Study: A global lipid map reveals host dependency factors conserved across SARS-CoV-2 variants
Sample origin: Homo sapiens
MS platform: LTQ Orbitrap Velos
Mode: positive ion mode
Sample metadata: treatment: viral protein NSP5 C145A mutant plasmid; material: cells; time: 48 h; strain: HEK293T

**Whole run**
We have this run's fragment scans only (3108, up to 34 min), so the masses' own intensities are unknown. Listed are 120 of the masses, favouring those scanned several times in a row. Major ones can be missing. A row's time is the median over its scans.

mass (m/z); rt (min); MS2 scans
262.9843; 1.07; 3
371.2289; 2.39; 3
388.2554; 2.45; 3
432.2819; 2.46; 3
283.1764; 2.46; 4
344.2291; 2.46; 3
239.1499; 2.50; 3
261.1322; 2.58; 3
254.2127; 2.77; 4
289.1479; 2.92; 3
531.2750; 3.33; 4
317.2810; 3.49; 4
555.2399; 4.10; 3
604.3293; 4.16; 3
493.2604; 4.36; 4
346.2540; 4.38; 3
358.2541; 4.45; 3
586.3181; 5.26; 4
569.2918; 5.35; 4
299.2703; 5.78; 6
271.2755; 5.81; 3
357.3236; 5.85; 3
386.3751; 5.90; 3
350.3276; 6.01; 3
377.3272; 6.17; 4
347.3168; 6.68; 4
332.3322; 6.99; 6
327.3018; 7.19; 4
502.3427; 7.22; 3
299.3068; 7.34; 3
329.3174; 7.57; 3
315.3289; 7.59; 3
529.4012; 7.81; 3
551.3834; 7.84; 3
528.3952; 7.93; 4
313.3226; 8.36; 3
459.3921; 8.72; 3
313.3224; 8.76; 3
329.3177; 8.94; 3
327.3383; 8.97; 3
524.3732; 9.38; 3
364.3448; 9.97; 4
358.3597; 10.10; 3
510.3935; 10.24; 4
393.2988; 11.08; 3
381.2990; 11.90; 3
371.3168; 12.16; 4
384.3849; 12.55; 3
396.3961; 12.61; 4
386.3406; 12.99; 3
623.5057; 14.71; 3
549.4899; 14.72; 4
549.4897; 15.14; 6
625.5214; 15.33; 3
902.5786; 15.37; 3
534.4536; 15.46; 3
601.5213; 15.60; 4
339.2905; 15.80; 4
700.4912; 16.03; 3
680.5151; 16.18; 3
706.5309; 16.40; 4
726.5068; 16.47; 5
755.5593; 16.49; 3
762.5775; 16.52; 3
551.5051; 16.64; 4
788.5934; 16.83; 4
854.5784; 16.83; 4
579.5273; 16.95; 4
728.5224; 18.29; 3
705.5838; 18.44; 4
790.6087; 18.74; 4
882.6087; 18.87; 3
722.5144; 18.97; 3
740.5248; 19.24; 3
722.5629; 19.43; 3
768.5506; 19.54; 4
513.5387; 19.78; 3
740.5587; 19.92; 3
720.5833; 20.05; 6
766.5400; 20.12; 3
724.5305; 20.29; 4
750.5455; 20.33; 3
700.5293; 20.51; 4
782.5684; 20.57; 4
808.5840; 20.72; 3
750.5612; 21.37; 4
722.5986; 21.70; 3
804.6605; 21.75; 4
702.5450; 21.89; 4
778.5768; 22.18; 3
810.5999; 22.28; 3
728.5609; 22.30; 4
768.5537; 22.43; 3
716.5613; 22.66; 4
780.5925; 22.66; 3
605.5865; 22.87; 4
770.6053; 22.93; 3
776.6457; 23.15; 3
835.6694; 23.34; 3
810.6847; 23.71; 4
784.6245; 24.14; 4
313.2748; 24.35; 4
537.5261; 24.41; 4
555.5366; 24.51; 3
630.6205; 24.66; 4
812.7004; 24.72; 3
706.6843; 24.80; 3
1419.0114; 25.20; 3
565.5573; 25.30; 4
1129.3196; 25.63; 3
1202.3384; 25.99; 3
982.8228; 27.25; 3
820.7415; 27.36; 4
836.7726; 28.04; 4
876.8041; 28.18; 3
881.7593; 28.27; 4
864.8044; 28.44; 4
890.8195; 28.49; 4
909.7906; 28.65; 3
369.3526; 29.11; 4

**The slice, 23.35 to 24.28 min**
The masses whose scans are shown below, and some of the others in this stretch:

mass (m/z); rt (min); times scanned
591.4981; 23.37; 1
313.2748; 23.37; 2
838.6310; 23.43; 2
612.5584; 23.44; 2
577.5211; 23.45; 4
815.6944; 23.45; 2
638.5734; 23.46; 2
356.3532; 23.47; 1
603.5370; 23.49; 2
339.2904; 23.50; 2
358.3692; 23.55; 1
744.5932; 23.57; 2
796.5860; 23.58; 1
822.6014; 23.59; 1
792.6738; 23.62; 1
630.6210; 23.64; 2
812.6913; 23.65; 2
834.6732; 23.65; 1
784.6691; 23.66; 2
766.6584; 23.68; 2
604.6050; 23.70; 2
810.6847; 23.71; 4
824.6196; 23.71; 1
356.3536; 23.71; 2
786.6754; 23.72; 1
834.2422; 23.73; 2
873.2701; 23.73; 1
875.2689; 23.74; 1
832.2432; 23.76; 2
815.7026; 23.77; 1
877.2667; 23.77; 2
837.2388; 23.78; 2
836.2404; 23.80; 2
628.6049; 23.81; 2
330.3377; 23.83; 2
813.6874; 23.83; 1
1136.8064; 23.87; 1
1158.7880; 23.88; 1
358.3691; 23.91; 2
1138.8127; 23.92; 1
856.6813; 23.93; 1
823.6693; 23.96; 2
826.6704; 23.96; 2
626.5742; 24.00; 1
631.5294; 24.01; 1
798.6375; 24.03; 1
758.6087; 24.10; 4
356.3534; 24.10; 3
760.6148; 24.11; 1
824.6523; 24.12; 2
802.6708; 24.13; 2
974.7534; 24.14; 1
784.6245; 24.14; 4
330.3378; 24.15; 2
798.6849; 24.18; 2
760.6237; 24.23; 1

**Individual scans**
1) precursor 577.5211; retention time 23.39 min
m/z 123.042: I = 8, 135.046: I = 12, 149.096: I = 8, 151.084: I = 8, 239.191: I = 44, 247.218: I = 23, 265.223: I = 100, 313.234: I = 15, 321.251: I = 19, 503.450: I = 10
The ion is C37H69O4+. This scan alone may not settle the call. Much of the strong signal is not assigned to this ion.

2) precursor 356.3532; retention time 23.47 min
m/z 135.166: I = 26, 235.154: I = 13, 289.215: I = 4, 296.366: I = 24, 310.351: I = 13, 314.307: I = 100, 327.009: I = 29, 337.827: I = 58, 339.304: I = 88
Ion C22H46NO2+, likely [M+H]+ of C22H45NO2; structure open. Much of the strong signal is not assigned to this ion.

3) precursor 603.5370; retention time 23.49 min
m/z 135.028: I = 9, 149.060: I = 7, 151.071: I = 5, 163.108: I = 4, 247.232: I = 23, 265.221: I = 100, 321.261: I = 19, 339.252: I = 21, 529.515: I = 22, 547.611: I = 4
Best ion formula, uncertain: C39H71O4+. This scan alone may not settle the call. Much of the strong signal is not assigned to this ion.

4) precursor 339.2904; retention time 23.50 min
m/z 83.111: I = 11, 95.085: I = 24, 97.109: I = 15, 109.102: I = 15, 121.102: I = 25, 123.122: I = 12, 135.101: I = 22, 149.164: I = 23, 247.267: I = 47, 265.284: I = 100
Best ion formula, uncertain: C21H39O3+. Possibly formed in the source. Much of the strong signal is not assigned to this ion.

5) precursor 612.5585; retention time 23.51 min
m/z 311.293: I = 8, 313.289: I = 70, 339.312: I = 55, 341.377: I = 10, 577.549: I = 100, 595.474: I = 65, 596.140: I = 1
Best ion formula, uncertain: C37H74NO5+.

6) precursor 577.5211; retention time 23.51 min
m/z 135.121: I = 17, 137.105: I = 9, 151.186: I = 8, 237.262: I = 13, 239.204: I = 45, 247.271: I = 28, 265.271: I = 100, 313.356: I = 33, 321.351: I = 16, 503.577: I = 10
Best ion formula, uncertain: C37H69O4+. Much of the strong signal is not assigned to this ion.

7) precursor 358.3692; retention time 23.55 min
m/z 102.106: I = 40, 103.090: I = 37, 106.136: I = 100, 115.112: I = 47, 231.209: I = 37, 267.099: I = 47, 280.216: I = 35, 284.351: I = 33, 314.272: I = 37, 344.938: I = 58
Best ion formula, uncertain: C22H48NO2+. Much of the strong signal is not assigned to this ion.

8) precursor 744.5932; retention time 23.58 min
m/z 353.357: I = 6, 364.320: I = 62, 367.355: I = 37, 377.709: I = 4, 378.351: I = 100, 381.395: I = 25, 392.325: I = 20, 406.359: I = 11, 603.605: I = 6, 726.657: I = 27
Best ion formula, uncertain: C42H83NO7P+. This scan alone may not settle the call.

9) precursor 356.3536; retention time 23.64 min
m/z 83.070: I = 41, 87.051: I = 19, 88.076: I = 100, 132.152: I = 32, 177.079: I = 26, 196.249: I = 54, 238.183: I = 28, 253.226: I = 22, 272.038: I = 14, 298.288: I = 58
Ion C22H46NO2+, likely [M+H]+ of C22H45NO2; structure open. Much of the strong signal is not assigned to this ion.

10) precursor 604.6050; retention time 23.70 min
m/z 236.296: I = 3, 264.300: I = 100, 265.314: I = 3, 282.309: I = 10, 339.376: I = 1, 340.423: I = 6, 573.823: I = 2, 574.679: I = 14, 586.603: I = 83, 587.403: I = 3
The ion is C40H78NO2+. This scan alone may not settle the call. Much of the strong signal is not assigned to this ion.

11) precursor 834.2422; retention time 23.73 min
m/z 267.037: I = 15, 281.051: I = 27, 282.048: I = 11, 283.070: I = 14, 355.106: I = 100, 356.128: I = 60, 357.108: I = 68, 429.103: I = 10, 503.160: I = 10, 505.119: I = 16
Reads as siloxane background ion. This scan alone may not settle the call.

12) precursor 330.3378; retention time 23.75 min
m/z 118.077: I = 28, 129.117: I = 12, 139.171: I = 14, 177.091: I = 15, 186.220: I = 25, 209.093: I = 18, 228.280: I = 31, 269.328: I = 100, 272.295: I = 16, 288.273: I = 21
The ion is C20H44NO2+.

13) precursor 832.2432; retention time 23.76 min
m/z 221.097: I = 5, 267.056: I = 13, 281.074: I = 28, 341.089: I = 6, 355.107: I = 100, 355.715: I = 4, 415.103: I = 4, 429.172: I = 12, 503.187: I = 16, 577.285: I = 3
Reads as siloxane background ion. This scan alone may not settle the call.

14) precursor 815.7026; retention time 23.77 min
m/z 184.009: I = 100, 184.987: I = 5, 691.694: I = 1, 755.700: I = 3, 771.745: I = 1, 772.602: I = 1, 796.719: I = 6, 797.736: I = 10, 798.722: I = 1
Best ion formula, uncertain: C47H96N2O6P+.

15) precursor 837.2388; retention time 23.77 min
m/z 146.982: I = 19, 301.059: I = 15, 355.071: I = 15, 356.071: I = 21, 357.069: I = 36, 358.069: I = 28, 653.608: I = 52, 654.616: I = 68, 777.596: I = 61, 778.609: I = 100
Formula: undetermined. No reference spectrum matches.

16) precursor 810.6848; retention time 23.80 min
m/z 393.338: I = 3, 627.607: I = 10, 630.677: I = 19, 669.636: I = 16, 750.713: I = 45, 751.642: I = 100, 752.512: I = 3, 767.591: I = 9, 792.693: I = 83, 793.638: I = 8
Best ion formula, uncertain: C48H92NO8+. This scan alone may not settle the call.

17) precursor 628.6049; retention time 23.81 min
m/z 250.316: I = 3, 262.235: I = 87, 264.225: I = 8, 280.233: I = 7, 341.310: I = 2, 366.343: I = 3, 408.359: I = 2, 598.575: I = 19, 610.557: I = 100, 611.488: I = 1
The ion is C42H78NO2+. This scan alone may not settle the call. Much of the strong signal is not assigned to this ion.

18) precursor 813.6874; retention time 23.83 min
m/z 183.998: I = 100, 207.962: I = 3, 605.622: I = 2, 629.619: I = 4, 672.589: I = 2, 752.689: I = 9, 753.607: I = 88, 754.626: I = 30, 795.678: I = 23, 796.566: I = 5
Best ion formula, uncertain: C47H94N2O6P+.
Peak formulas, by exact mass: 753.607 C44H84NO6P+• | 795.678 C47H92N2O5P+ loss of H2O

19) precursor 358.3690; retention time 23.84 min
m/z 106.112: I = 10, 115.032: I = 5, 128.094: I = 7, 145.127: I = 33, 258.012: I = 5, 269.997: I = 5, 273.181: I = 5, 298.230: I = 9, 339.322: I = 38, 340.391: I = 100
Best ion formula, uncertain: C22H48NO2+. Much of the strong signal is not assigned to this ion.

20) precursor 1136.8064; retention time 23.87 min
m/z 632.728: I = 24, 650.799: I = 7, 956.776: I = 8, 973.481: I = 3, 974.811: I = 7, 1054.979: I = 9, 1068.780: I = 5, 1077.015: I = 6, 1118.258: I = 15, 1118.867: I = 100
Best ion formula, uncertain: C60H114NO18+. This scan alone may not settle the call. Much of the strong signal is not assigned to this ion.

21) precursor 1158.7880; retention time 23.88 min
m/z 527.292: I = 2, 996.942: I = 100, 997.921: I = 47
Best ion formula, uncertain: C60H113NNaO18+. Another ion of the same compound would help confirm this.

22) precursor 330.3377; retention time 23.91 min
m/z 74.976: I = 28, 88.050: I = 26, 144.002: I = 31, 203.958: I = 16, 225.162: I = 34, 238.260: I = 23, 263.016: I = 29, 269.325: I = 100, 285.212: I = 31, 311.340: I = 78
The ion is C20H44NO2+. Much of the strong signal is not assigned to this ion.

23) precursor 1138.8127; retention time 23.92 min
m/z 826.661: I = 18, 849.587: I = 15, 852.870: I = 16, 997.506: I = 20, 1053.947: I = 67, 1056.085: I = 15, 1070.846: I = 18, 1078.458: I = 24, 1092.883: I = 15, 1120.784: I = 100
Best ion formula, uncertain: C60H114NO18+. The selected precursor is its M+2 isotope peak.

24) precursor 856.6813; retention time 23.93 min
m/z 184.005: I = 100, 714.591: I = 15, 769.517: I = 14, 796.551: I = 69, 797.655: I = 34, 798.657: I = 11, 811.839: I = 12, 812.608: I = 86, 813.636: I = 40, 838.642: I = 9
Best ion formula, uncertain: C49H95NO8P+. Much of the strong signal is not assigned to this ion.

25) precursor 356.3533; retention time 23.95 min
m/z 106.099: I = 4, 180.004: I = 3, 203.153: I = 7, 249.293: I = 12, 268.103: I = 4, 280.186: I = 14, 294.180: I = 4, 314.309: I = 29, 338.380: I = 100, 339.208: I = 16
The ion is C22H46NO2+. Much of the strong signal is not assigned to this ion.

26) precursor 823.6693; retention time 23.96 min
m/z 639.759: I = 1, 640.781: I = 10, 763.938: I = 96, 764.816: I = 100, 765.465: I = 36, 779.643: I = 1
The ion is C46H93N2NaO6P+. This scan alone may not settle the call. Much of the strong signal is not assigned to this ion.

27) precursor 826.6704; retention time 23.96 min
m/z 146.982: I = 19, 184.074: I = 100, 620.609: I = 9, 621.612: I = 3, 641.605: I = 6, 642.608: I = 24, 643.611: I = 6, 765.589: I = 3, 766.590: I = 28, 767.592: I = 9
Ion C48H93NO7P+, likely [M+H]+ of C48H92NO7P; structure open. Likely class: Glycerophospholipids.
Peak formulas, by exact mass: 184.074 C5H15NO4P+ | 641.605 C47H77+ | 766.590 C45H83O7P+•

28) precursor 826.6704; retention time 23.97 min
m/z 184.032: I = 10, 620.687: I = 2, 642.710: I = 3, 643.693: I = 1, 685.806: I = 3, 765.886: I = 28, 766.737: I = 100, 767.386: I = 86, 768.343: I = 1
Best ion formula, uncertain: C48H93NO7P+. This scan alone may not settle the call. Much of the strong signal is not assigned to this ion.

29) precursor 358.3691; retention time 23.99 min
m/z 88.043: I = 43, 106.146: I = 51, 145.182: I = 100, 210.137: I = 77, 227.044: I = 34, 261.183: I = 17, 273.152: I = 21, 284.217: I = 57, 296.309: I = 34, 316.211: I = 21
The ion is C22H48NO2+. Much of the strong signal is not assigned to this ion.

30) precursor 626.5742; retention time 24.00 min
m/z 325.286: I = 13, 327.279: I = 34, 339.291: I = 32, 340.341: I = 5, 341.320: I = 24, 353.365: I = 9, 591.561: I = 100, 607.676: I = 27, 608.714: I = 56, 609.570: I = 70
Best ion formula, uncertain: C38H76NO5+.
Peak formulas, by exact mass: 339.291 C21H39O3+

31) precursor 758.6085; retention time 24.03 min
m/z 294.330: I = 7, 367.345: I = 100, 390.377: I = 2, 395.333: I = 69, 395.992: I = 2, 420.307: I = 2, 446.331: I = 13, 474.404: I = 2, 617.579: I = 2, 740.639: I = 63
Best ion formula, uncertain: C43H85NO7P+.

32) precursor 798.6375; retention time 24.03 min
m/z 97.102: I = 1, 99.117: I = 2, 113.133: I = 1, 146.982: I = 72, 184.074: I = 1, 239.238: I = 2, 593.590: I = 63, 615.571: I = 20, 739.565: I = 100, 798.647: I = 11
Likely the lipid PC O-36:0 (C44H90NO7P, [M+Na]+).
Peak formulas, by exact mass: 146.982 C2H5NaO4P+ | 593.590 C39H77O3+ | 615.571 C39H76NaO3+ loss of C5H14NO4P | 739.565 C41H81NaO7P+ loss of C3H9N | 798.647 C44H90NNaO7P+ (precursor)

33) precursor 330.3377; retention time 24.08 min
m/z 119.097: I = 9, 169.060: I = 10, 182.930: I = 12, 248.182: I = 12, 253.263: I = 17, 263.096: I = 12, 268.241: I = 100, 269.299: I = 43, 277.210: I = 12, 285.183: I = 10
Best ion formula, uncertain: C20H44NO2+. Much of the strong signal is not assigned to this ion.

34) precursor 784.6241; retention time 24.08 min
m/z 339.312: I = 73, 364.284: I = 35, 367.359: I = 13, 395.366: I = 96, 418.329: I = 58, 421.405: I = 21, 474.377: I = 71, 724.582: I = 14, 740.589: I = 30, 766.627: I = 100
Best ion formula, uncertain: C45H87NO7P+.

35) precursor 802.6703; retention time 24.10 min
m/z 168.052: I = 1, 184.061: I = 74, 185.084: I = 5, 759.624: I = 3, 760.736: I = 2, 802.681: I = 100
Best ion formula, uncertain: C46H93NO7P+. This scan alone may not settle the call.
Peak formulas, by exact mass: 184.061 C8H10NO4+ | 802.681 C46H93NO7P+ (precursor)

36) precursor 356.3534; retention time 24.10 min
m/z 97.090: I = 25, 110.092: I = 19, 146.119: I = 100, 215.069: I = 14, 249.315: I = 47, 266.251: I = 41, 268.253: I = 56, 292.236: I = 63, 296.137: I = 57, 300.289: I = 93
Best ion formula, uncertain: C22H46NO2+.

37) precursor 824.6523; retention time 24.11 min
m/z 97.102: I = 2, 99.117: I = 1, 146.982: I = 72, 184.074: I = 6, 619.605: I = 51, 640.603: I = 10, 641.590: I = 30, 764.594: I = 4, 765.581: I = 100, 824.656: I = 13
Best ion formula, uncertain: C46H92NNaO7P+.
Peak formulas, by exact mass: 146.982 C2H5NaO4P+ | 619.605 C41H79O3+ | 640.603 C41H79NNaO2+ loss of C5H13O5P | 641.590 C43H77O3+ | 764.594 C43H84NNaO6P+ loss of C3H8O | 765.581 C43H83NaO7P+ loss of C3H9N | 824.656 C46H92NNaO7P+ (precursor)

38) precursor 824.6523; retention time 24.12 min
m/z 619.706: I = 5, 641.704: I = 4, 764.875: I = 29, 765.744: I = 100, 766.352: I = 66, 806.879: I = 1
Best ion formula, uncertain: C46H92NNaO7P+. Another ion of the same compound would help confirm this. Much of the strong signal is not assigned to this ion.

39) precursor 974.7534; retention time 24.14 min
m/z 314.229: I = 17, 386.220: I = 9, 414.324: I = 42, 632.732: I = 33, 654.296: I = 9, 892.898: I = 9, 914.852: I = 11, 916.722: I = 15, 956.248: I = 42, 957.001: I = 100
Best ion formula, uncertain: C54H104NO13+. This scan alone may not settle the call.

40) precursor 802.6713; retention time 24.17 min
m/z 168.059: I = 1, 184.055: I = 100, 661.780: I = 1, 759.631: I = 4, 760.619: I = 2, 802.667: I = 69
Best ion formula, uncertain: C46H93NO7P+. This scan alone may not settle the call. Much of the strong signal is not assigned to this ion.

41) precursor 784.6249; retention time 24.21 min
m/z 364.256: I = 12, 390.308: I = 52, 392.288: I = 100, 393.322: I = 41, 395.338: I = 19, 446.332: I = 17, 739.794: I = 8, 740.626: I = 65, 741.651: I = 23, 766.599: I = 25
Best ion formula, uncertain: C45H87NO7P+. This scan alone may not settle the call.

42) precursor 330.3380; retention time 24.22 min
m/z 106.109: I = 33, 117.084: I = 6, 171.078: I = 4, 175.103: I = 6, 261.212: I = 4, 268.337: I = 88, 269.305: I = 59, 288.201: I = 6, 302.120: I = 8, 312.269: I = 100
Best ion formula, uncertain: C20H44NO2+. This scan alone may not settle the call. Much of the strong signal is not assigned to this ion.

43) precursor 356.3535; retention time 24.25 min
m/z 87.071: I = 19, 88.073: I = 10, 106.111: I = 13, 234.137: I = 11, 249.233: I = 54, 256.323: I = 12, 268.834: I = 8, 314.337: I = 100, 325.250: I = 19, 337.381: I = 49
Best ion formula, uncertain: C22H46NO2+. Much of the strong signal is not assigned to this ion.

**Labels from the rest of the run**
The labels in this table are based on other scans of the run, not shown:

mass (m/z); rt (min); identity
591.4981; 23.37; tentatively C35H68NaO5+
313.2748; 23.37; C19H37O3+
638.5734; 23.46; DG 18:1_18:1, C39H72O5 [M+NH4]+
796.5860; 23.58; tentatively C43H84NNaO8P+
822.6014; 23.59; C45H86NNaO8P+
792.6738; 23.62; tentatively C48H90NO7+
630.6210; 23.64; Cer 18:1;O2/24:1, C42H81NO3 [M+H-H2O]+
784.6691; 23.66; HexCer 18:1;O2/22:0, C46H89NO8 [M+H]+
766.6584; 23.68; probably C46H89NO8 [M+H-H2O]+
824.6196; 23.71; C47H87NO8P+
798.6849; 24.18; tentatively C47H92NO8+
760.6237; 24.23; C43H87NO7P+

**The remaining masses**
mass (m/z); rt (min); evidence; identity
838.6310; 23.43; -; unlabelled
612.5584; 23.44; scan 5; tentatively C37H74NO5+
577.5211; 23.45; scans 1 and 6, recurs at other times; probably C37H69O4+ (the spectrum may be mixed) (perhaps background, or a peak's tail)
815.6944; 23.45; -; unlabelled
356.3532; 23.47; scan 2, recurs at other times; probably C22H45NO2 [M+H]+ (the spectrum may be mixed) (perhaps background, or a peak's tail)
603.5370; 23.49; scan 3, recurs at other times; tentatively C39H71O4+ (the spectrum may be mixed) (perhaps background, or a peak's tail)
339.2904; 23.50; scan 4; tentatively C21H39O3+ (the spectrum may be mixed)
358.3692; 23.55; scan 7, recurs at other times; tentatively C22H48NO2+ (the spectrum may be mixed) (perhaps background, or a peak's tail)
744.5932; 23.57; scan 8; tentatively C42H83NO7P+
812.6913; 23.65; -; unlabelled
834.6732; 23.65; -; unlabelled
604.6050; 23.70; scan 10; probably C40H78NO2+ (the spectrum may be mixed)
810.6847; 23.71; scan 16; tentatively C48H92NO8+
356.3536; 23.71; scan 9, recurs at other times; probably C22H45NO2 [M+H]+ (the spectrum may be mixed) (perhaps background, or a peak's tail)
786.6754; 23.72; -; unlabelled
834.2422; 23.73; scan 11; probably a siloxane background ion
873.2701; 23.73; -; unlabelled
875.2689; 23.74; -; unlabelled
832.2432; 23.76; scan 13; probably a siloxane background ion
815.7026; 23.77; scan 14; tentatively C47H96N2O6P+
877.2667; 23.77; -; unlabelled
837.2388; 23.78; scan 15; unlabelled
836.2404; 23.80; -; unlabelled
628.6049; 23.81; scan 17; probably C42H78NO2+ (the spectrum may be mixed)
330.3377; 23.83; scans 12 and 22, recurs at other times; probably C20H44NO2+ (perhaps background, or a peak's tail)
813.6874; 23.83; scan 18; tentatively C47H94N2O6P+
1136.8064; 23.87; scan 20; tentatively C60H114NO18+ (the spectrum may be mixed)
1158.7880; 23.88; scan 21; tentatively C60H113NNaO18+
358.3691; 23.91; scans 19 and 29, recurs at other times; tentatively C22H48NO2+ (the spectrum may be mixed) (perhaps background, or a peak's tail)
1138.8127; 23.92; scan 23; perhaps an isotope peak of C60H114NO18+
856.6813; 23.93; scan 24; tentatively C49H95NO8P+ (the spectrum may be mixed)
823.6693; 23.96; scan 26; probably C46H93N2NaO6P+ (the spectrum may be mixed)
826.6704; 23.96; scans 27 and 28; probably C48H92NO7P [M+H]+
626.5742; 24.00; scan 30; tentatively C38H76NO5+
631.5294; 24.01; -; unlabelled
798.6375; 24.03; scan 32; likely PC O-36:0, C44H90NO7P [M+Na]+
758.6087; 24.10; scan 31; tentatively C43H85NO7P+
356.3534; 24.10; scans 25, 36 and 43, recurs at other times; probably C22H46NO2+ (the spectrum may be mixed) (perhaps background, or a peak's tail)
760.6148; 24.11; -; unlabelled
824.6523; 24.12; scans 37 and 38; tentatively C46H92NNaO7P+
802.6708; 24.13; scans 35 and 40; tentatively C46H93NO7P+
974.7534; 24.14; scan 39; tentatively C54H104NO13+
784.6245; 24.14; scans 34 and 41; tentatively C45H87NO7P+
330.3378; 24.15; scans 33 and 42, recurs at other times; tentatively C20H44NO2+ (the spectrum may be mixed) (perhaps background, or a peak's tail)